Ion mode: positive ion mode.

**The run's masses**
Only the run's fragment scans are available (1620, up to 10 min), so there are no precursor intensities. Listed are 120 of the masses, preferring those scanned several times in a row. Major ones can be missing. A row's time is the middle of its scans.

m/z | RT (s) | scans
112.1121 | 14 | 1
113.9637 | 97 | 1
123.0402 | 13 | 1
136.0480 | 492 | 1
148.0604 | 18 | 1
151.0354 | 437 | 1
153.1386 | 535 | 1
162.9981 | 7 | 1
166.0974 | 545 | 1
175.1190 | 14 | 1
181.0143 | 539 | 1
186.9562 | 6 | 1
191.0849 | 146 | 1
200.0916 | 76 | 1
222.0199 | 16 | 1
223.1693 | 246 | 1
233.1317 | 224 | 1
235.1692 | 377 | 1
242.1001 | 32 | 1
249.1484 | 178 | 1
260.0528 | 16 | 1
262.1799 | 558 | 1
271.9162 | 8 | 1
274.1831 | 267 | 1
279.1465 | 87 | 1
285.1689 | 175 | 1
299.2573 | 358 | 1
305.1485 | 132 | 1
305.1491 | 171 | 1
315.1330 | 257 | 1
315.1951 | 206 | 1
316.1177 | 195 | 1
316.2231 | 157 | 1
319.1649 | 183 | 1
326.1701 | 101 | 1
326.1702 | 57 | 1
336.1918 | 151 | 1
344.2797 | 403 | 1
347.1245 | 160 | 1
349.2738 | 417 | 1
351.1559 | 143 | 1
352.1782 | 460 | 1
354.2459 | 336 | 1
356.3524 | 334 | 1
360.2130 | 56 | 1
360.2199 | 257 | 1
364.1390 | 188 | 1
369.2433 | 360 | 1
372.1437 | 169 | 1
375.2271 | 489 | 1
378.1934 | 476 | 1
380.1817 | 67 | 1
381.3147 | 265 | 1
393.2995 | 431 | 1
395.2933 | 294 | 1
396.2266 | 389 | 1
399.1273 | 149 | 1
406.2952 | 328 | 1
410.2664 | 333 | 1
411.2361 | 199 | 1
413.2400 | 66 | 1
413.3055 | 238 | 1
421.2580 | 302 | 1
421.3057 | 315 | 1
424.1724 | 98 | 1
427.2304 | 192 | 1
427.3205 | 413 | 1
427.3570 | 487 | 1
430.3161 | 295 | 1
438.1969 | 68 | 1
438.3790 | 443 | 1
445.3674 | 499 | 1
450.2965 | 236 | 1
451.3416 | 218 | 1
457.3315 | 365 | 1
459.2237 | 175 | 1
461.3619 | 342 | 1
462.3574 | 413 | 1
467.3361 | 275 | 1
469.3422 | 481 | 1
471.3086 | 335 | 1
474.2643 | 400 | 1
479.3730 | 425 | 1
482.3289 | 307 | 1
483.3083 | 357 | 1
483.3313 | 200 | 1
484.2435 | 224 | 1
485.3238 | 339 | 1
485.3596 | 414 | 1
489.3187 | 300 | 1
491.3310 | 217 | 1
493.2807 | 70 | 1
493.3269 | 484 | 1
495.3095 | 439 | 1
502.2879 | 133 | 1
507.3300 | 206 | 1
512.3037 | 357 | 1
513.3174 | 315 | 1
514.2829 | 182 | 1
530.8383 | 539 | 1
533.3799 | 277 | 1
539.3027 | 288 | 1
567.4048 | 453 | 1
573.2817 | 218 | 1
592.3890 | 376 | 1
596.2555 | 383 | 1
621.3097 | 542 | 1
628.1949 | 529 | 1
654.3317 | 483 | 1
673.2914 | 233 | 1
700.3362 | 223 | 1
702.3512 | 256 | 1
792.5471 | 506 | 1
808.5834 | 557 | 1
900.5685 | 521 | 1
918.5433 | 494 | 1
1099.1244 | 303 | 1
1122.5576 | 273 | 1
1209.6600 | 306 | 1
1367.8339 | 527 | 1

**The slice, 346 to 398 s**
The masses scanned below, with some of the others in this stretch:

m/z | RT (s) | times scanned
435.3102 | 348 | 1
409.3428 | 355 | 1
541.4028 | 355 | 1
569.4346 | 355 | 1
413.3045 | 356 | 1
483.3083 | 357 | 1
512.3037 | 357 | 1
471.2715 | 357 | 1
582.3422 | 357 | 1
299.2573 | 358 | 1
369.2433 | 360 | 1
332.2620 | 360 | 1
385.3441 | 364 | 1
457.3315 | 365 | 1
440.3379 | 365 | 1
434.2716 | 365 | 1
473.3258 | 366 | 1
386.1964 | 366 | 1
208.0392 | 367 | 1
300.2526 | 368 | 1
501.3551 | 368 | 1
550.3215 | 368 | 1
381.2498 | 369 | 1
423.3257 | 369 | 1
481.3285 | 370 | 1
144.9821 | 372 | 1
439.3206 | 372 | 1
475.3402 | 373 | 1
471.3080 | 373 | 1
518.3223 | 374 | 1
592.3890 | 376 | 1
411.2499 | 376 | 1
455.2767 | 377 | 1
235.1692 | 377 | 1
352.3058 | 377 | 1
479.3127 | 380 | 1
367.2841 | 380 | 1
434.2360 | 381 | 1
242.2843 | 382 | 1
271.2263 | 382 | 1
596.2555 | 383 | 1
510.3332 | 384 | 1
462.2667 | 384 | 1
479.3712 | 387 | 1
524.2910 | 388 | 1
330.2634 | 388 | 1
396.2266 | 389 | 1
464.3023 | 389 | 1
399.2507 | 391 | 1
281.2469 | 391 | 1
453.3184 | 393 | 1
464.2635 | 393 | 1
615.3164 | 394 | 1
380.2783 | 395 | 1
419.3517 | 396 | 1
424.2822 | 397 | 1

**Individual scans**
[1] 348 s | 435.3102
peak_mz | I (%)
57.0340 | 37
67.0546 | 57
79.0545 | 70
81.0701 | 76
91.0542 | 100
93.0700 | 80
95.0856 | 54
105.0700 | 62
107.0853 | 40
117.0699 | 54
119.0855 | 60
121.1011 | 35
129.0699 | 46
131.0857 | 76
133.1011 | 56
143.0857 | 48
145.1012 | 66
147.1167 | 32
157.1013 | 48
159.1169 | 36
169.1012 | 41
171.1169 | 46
Tentative composition C26H43O5+. Confidence 0.79.
Peak formulas, by exact mass: 57.0340 C3H5O+ | 67.0546 C5H7+ | 79.0545 C6H7+ | 81.0701 C6H9+ | 91.0542 C7H7+ | 93.0700 C7H9+ | 95.0856 C7H11+ | 105.0700 C8H9+ | 107.0853 C8H11+ | 117.0699 C9H9+ | 119.0855 C9H11+ | 121.1011 C9H13+ | 129.0699 C10H9+ | 131.0857 C10H11+ | 133.1011 C10H13+ | 143.0857 C11H11+ | 145.1012 C11H13+ | 147.1167 C11H15+ | 157.1013 C12H13+ | 159.1169 C12H15+ | 169.1012 C13H13+ | 171.1169 C13H15+

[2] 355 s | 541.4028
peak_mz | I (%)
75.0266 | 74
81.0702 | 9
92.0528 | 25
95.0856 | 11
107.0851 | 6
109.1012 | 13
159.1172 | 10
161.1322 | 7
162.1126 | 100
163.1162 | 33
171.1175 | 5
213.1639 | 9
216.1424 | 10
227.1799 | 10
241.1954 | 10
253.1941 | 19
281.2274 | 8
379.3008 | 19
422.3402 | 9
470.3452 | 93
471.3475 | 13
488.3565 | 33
Likely formula C30H53NO4S ([M+NH4]+, ion C30H57N2O4S+). Confidence 0.97. Likely class: Steroids and steroid derivatives.
Candidates for C30H53NO4S [M+NH4]+, with the chance of each: CSCCNC(=O)C(C)CCCC(C)C1CCC2C3C(O)CC4CC(O)CCC4(C)C3CC(O)C12C (in silico), p=0.20 | none of these, p=0.80
Peak formulas, by exact mass: 75.0266 C3H7S+ | 81.0702 C6H9+ | 92.0528 C3H10NS+ | 95.0856 C7H11+ | 107.0851 C8H11+ | 109.1012 C8H13+ | 159.1172 C12H15+ | 161.1322 C12H17+ | 162.1126 C7H16NO3+ | 171.1175 C13H15+ | 213.1639 C16H21+ | 216.1424 C11H22NOS+ | 227.1799 C17H23+ | 241.1954 C18H25+ | 253.1941 C19H25+ | 281.2274 C21H29+ | 422.3402 C29H44NO+ | 470.3452 C30H48NOS+ | 488.3565 C30H50NO2S+

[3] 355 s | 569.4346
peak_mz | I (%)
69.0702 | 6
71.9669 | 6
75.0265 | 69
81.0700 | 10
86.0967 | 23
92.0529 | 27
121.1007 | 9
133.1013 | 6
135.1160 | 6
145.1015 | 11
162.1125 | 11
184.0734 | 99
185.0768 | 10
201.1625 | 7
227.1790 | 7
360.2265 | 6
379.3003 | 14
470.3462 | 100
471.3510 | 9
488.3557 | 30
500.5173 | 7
Low-mass fragments fit 162.1125 C7H16NO3+, 145.1015 C11H13+, 133.1013 C10H13+, 121.1007 C9H13+, 86.0967 C5H12N+, 81.0700 C6H9+, 69.0702 C5H9+. Candidate ion formulas, none certain: C32H61N2O4S+ 0.09.

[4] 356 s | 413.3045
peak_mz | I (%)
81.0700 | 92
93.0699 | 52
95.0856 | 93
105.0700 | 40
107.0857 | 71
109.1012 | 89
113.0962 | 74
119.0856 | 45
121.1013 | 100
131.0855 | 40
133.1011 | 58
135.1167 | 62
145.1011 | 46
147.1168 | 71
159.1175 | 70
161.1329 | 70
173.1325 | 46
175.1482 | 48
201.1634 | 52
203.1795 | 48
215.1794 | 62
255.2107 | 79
Level 3: related to the [M+H-2H2O]+ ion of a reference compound, CC(CCC(O)C(C)C(=O)O)C1CCC2C3C(O)CC4CC(O)CCC4(C)C3CCC12C, with -H2 (-2.0157 Da). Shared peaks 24, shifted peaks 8. That gives C27H41O3+. The scaffold is a hypothesis.
Peak formulas, by exact mass: 93.0699 C7H9+ | 95.0856 C7H11+ | 105.0700 C8H9+ | 107.0857 C8H11+ | 109.1012 C8H13+ | 119.0856 C9H11+ | 121.1013 C9H13+ | 131.0855 C10H11+ | 133.1011 C10H13+ | 135.1167 C10H15+ | 145.1011 C11H13+ | 147.1168 C11H15+ | 159.1175 C12H15+ | 161.1329 C12H17+ | 173.1325 C13H17+ | 175.1482 C13H19+ | 201.1634 C15H21+ | 203.1795 C15H23+ | 215.1794 C16H23+ | 255.2107 C19H27+

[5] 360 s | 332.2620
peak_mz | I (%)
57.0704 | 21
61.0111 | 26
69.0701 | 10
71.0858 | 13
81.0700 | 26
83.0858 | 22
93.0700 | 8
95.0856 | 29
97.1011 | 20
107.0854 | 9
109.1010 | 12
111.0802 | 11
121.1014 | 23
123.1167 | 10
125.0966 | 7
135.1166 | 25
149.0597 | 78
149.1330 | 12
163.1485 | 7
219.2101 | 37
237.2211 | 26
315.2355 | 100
Losses from the precursor: NH3 to 315.2355. Candidate ion formulas, none certain: C18H38NO2S+ 0.74. Top candidate: [M+H]+ of C18H37NO2S. Under C18H38NO2S+: fragments: 315.2355 C18H35O2S+, 237.2211 C16H29O+, 219.2101 C16H27+, 163.1485 C12H19+, 149.1330 C11H17+, 135.1166 C10H15+, 125.0966 C8H13O+, 123.1167 C9H15+, 121.1014 C9H13+, 111.0802 C7H11O+, 109.1010 C8H13+, 107.0854 C8H11+, 97.1011 C7H13+, 95.0856 C7H11+, 93.0700 C7H9+, 83.0858 C6H11+, 81.0700 C6H9+, 71.0858 C5H11+, 69.0701 C5H9+, 61.0111 C2H5S+, 57.0704 C4H9+.

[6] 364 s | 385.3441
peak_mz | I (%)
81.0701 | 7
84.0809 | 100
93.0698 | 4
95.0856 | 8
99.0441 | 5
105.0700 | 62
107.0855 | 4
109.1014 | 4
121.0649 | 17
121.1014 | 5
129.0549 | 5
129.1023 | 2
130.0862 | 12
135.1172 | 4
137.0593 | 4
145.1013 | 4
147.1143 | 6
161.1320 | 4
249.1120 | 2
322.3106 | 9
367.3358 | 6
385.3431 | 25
Low-mass fragments fit 130.0862 C6H12NO2+, 121.0649 C8H9O+, 105.0700 C8H9+, 99.0441 C5H7O2+, 95.0856 C7H11+, 84.0809 C5H10N+, 81.0701 C6H9+. Commonly read as 84.0809 (lysine or pipecolate immonium), though other structures fit. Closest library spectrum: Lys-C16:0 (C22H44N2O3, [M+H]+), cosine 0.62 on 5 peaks; too weak to name it. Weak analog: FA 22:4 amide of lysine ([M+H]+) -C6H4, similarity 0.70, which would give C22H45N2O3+.

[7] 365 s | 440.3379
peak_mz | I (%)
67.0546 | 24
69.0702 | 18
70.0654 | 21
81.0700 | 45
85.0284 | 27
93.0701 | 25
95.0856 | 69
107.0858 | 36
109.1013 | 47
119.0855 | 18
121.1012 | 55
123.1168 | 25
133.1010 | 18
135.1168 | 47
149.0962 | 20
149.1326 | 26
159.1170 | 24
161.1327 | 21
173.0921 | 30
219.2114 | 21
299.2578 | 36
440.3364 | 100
Tentative composition C25H46NO5+. A better scan would help confirm this. Confidence 0.82.
Peak formulas, by exact mass: 67.0546 C5H7+ | 69.0702 C5H9+ | 81.0700 C6H9+ | 85.0284 C4H5O2+ | 93.0701 C7H9+ | 95.0856 C7H11+ | 107.0858 C8H11+ | 109.1013 C8H13+ | 119.0855 C9H11+ | 121.1012 C9H13+ | 123.1168 C9H15+ | 133.1010 C10H13+ | 135.1168 C10H15+ | 149.0962 C10H13O+ | 149.1326 C11H17+ | 159.1170 C12H15+ | 161.1327 C12H17+ | 219.2114 C16H27+ | 299.2578 C18H35O3+ | 440.3364 C25H46NO5+ precursor

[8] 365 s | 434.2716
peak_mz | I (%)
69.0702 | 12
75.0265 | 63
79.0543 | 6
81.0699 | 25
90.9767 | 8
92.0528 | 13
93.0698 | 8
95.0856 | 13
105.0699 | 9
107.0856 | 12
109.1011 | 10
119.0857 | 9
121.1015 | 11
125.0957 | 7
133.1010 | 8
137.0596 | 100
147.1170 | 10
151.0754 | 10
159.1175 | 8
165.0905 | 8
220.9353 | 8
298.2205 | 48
Candidate ion formulas, none certain: C25H40NO3S+ 0.87. Top candidate: [M+H]+ of C25H39NO3S. Under C25H40NO3S+: fragment formulas: 298.2205 C17H32NOS+, 165.0905 C10H13O2+, 159.1175 C12H15+, 151.0754 C9H11O2+, 147.1170 C11H15+, 137.0596 C8H9O2+, 133.1010 C10H13+, 125.0957 C8H13O+, 121.1015 C9H13+, 119.0857 C9H11+, 109.1011 C8H13+, 107.0856 C8H11+, 105.0699 C8H9+, 95.0856 C7H11+, 93.0698 C7H9+, 92.0528 C3H10NS+, 81.0699 C6H9+, 79.0543 C6H7+, 75.0265 C3H7S+, 69.0702 C5H9+.

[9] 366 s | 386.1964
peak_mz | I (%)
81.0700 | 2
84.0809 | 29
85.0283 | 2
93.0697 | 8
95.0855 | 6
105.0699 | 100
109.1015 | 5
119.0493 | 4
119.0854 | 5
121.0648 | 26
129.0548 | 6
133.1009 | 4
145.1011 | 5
Tentative composition C22H28NO5+. Confidence 0.78.
Peak formulas, by exact mass: 93.0697 C7H9+ | 95.0855 C7H11+ | 105.0699 C8H9+ | 109.1015 C8H13+ | 119.0493 C8H7O+ | 119.0854 C9H11+ | 121.0648 C8H9O+ | 129.0548 C6H9O3+ | 145.1011 C11H13+

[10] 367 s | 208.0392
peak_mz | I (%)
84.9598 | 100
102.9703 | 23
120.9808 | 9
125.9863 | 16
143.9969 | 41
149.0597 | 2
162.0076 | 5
Probably not a sample metabolite as such: calcium adduct ion, CaC7H10N3O2+. Confidence 0.80.

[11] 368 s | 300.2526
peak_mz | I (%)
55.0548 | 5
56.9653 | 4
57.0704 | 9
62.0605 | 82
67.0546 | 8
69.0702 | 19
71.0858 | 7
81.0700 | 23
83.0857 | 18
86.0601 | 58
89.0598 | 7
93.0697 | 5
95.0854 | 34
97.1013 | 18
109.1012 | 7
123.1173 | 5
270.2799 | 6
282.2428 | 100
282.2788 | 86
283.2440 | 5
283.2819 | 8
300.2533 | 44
Likely formula C17H33NO3 ([M+H]+, ion C17H34NO3+). Confidence 0.84.
Candidates for C17H33NO3 [M+H]+, with the chance of each: CCCCCCCCCCCCC(=O)CC(=O)NCCO (in silico), p=0.06 | 2-[methyl(tetradecanoyl)amino]acetic acid, CCCCCCCCCCCCCC(=O)N(C)CC(=O)O, p=0.03 | CCCCC(=O)CCCCCCCCCC(=O)NCCO (in silico), p=0.03 | none of these, p=0.88
Peak formulas, by exact mass: 55.0548 C4H7+ | 57.0704 C4H9+ | 62.0605 C2H8NO+ | 67.0546 C5H7+ | 69.0702 C5H9+ | 71.0858 C5H11+ | 81.0700 C6H9+ | 83.0857 C6H11+ | 86.0601 C4H8NO+ | 93.0697 C7H9+ | 95.0854 C7H11+ | 97.1013 C7H13+ | 109.1012 C8H13+ | 123.1173 C9H15+ | 282.2428 C17H32NO2+ | 300.2533 C17H34NO3+ precursor

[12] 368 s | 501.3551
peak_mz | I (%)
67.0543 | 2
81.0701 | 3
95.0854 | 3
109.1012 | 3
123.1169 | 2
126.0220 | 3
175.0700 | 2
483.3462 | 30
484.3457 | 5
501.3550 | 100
Tentative composition C29H50NaO5+. A better scan would help confirm this. Confidence 0.69.
Candidates for C29H50O5 [M+Na]+, with the chance of each: CCC(C(C)C)C(O)C(O)C(C)C1CCC2C3CC(=O)C4(O)CC(O)CCC4(C)C3CCC12C, p=0.15 | none of these, p=0.85
Peak formulas, by exact mass: 67.0543 C5H7+ | 81.0701 C6H9+ | 95.0854 C7H11+ | 109.1012 C8H13+ | 123.1169 C9H15+ | 483.3462 C29H48NaO4+ | 501.3550 C29H50NaO5+ precursor

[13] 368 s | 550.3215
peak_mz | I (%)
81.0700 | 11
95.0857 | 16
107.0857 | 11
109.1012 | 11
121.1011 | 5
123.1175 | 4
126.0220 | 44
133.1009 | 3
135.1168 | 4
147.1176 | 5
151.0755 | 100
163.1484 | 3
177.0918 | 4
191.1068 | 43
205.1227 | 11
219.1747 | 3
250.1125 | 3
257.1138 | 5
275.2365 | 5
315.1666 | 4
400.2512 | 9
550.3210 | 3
Likely formula C30H47NO6S ([M+H]+, ion C30H48NO6S+). Confidence 0.83. Likely class: Prenol lipids.
Peak formulas, by exact mass: 81.0700 C6H9+ | 95.0857 C7H11+ | 107.0857 C8H11+ | 109.1012 C8H13+ | 121.1011 C9H13+ | 126.0220 C2H8NO3S+ | 135.1168 C10H15+ | 147.1176 C11H15+ | 151.0755 C9H11O2+ | 191.1068 C12H15O2+ | 205.1227 C13H17O2+ | 275.2365 C19H31O+ | 400.2512 C21H38NO4S+ | 550.3210 C30H48NO6S+ precursor

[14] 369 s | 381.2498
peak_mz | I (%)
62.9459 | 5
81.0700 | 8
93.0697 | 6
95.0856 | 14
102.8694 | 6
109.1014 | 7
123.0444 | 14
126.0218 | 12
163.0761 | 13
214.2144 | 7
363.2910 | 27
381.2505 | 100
Likely formula C22H34N2O2 ([M+Na]+, ion C22H34N2NaO2+). This ion alone may not settle the call. Confidence 0.73.
Peak formulas, by exact mass: 81.0700 C6H9+ | 93.0697 C7H9+ | 95.0856 C7H11+ | 109.1014 C8H13+ | 123.0444 C7H7O2+ | 163.0761 C10H11O2+ | 381.2505 C22H34N2NaO2+ precursor

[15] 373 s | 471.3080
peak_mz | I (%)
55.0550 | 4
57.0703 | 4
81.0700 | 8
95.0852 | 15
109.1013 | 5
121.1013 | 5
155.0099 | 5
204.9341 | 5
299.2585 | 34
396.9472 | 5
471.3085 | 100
The ion is C27H44NaO5+. This ion alone may not settle the call. Confidence 0.91.
Peak formulas, by exact mass: 55.0550 C4H7+ | 57.0703 C4H9+ | 81.0700 C6H9+ | 95.0852 C7H11+ | 109.1013 C8H13+ | 121.1013 C9H13+ | 299.2585 C18H35O3+ | 471.3085 C27H44NaO5+ precursor

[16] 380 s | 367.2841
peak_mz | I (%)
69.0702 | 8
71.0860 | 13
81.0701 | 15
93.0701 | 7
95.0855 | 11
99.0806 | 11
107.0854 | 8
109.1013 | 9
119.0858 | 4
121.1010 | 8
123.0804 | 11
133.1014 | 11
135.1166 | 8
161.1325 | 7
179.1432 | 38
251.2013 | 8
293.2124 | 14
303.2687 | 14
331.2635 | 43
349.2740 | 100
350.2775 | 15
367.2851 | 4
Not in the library, but it fragments like FA 18:2;O offset by +70.0419 = +C4H6O. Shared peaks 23, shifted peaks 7. Formula C22H38O4, [M+H]+. The scaffold is a hypothesis.
Peak formulas, by exact mass: 81.0701 C6H9+ | 93.0701 C7H9+ | 95.0855 C7H11+ | 99.0806 C6H11O+ | 107.0854 C8H11+ | 109.1013 C8H13+ | 119.0858 C9H11+ | 121.1010 C9H13+ | 133.1014 C10H13+ | 135.1166 C10H15+ | 161.1325 C12H17+ | 179.1432 C12H19O+ | 251.2013 C16H27O2+ | 293.2124 C18H29O3+ | 303.2687 C21H35O+ | 331.2635 C22H35O2+ | 349.2740 C22H37O3+ | 367.2851 C22H39O4+ precursor

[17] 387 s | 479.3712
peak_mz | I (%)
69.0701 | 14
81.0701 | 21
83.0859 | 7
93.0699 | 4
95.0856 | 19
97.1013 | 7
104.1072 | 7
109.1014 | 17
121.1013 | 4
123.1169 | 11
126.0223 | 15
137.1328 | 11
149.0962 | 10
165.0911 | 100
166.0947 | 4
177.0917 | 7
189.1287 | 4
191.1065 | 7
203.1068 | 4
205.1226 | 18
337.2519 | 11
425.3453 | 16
Likely formula C29H50O5 ([M+H]+, ion C29H51O5+). Confidence 0.95. Likely class: Prenol lipids.
Peak formulas, by exact mass: 69.0701 C5H9+ | 81.0701 C6H9+ | 83.0859 C6H11+ | 95.0856 C7H11+ | 97.1013 C7H13+ | 109.1014 C8H13+ | 121.1013 C9H13+ | 123.1169 C9H15+ | 137.1328 C10H17+ | 149.0962 C10H13O+ | 165.0911 C10H13O2+ | 177.0917 C11H13O2+ | 191.1065 C12H15O2+ | 203.1068 C13H15O2+ | 205.1226 C13H17O2+

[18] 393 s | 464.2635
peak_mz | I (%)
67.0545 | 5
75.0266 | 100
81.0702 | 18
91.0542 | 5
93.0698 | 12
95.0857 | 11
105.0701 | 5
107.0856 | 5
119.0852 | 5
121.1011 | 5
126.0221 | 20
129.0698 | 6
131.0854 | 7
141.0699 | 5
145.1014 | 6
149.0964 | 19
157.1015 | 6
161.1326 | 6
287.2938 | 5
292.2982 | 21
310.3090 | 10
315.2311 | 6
Low-mass fragments fit 161.1326 C12H17+, 157.1015 C12H13+, 149.0964 C10H13O+, 145.1014 C11H13+, 131.0854 C10H11+, 129.0698 C10H9+, 121.1011 C9H13+, 107.0856 C8H11+, 105.0701 C8H9+, 95.0857 C7H11+, 93.0698 C7H9+, 81.0702 C6H9+, 67.0545 C5H7+.

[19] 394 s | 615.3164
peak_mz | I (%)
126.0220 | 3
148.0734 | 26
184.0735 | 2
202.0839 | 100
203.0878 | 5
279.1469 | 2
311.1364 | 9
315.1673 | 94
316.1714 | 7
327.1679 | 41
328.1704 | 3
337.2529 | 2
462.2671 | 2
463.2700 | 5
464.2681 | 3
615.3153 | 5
Likely formula C33H44N4O6 ([M+Na]+, ion C33H44N4NaO6+). Confidence 0.97. Likely class: Tetrapyrroles and derivatives.
Candidates for C33H44N4O6 [M+Na]+, with the chance of each: C=CC1=C(C)C(Cc2[nH]c(CC3=C(CCC(=O)O)C(C)C(=CC4NC(=O)C(C)C4CC)N3)c(CCC(=O)O)c2C)NC1=O, p=0.14 | none of these, p=0.86
Peak formulas, by exact mass: 148.0734 C7H11NNaO+ | 202.0839 C10H13NNaO2+ | 615.3153 C33H44N4NaO6+ precursor

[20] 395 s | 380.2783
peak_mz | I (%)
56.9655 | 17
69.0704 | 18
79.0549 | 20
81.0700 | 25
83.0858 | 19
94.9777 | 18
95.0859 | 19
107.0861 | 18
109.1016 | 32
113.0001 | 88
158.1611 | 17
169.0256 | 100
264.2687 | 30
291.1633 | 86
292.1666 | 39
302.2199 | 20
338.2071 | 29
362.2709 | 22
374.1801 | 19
The ion is C22H38NO4+. A better scan would help confirm this.

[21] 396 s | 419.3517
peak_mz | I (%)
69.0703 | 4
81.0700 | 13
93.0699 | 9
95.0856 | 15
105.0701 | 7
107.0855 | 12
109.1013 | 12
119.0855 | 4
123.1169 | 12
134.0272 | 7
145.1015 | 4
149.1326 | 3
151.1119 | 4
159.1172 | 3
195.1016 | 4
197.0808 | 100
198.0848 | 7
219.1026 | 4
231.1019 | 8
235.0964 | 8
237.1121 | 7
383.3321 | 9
Tentative composition C27H47O3+. Some main peaks are unassigned, so the spectrum may be mixed.

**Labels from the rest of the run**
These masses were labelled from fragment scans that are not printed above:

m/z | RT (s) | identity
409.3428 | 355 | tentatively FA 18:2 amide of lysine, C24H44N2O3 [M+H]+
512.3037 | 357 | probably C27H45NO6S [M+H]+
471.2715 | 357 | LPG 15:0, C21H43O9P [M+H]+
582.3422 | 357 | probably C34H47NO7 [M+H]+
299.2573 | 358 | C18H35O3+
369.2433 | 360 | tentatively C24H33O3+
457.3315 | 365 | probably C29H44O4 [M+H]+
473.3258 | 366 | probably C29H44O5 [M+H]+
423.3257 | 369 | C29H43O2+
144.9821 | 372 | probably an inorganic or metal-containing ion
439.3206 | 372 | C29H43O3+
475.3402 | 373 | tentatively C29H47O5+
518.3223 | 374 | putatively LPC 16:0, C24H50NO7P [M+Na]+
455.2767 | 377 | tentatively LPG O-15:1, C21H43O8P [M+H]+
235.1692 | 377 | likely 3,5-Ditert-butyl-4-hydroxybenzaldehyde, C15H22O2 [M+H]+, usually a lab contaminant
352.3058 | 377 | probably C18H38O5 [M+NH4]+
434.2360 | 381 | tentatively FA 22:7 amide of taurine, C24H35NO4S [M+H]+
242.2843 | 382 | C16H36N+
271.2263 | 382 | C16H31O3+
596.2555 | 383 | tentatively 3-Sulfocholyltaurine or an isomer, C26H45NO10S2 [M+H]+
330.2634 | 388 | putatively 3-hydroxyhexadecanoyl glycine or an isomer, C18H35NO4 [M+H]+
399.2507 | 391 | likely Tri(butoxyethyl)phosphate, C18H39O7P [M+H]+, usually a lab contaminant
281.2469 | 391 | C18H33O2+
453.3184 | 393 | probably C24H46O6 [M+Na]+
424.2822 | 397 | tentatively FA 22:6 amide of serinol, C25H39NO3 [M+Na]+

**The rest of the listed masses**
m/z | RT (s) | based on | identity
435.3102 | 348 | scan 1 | tentatively C26H43O5+
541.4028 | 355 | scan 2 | probably C30H53NO4S [M+NH4]+
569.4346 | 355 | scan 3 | unknown
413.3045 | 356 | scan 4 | C27H41O3+
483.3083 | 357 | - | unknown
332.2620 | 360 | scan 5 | unknown
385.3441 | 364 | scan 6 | unknown
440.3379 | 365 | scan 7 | tentatively C25H46NO5+
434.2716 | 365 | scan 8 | unknown
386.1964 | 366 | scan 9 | tentatively C22H28NO5+
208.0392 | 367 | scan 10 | probably a calcium adduct ion
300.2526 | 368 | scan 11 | probably C17H33NO3 [M+H]+
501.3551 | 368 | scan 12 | tentatively C29H50NaO5+
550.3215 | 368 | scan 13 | probably C30H47NO6S [M+H]+
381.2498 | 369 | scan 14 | probably C22H34N2O2 [M+Na]+
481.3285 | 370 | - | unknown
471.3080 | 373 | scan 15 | probably C27H44NaO5+
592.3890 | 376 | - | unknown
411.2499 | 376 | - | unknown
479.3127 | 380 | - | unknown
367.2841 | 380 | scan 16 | probably C22H38O4 [M+H]+
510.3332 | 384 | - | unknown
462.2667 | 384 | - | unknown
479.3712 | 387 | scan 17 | probably C29H50O5 [M+H]+
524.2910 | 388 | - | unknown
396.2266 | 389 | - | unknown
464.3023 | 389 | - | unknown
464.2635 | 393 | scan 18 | unknown
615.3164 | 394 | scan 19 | probably C33H44N4O6 [M+Na]+
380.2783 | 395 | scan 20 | probably C22H38NO4+
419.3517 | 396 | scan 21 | tentatively C27H47O3+ (the spectrum may be mixed)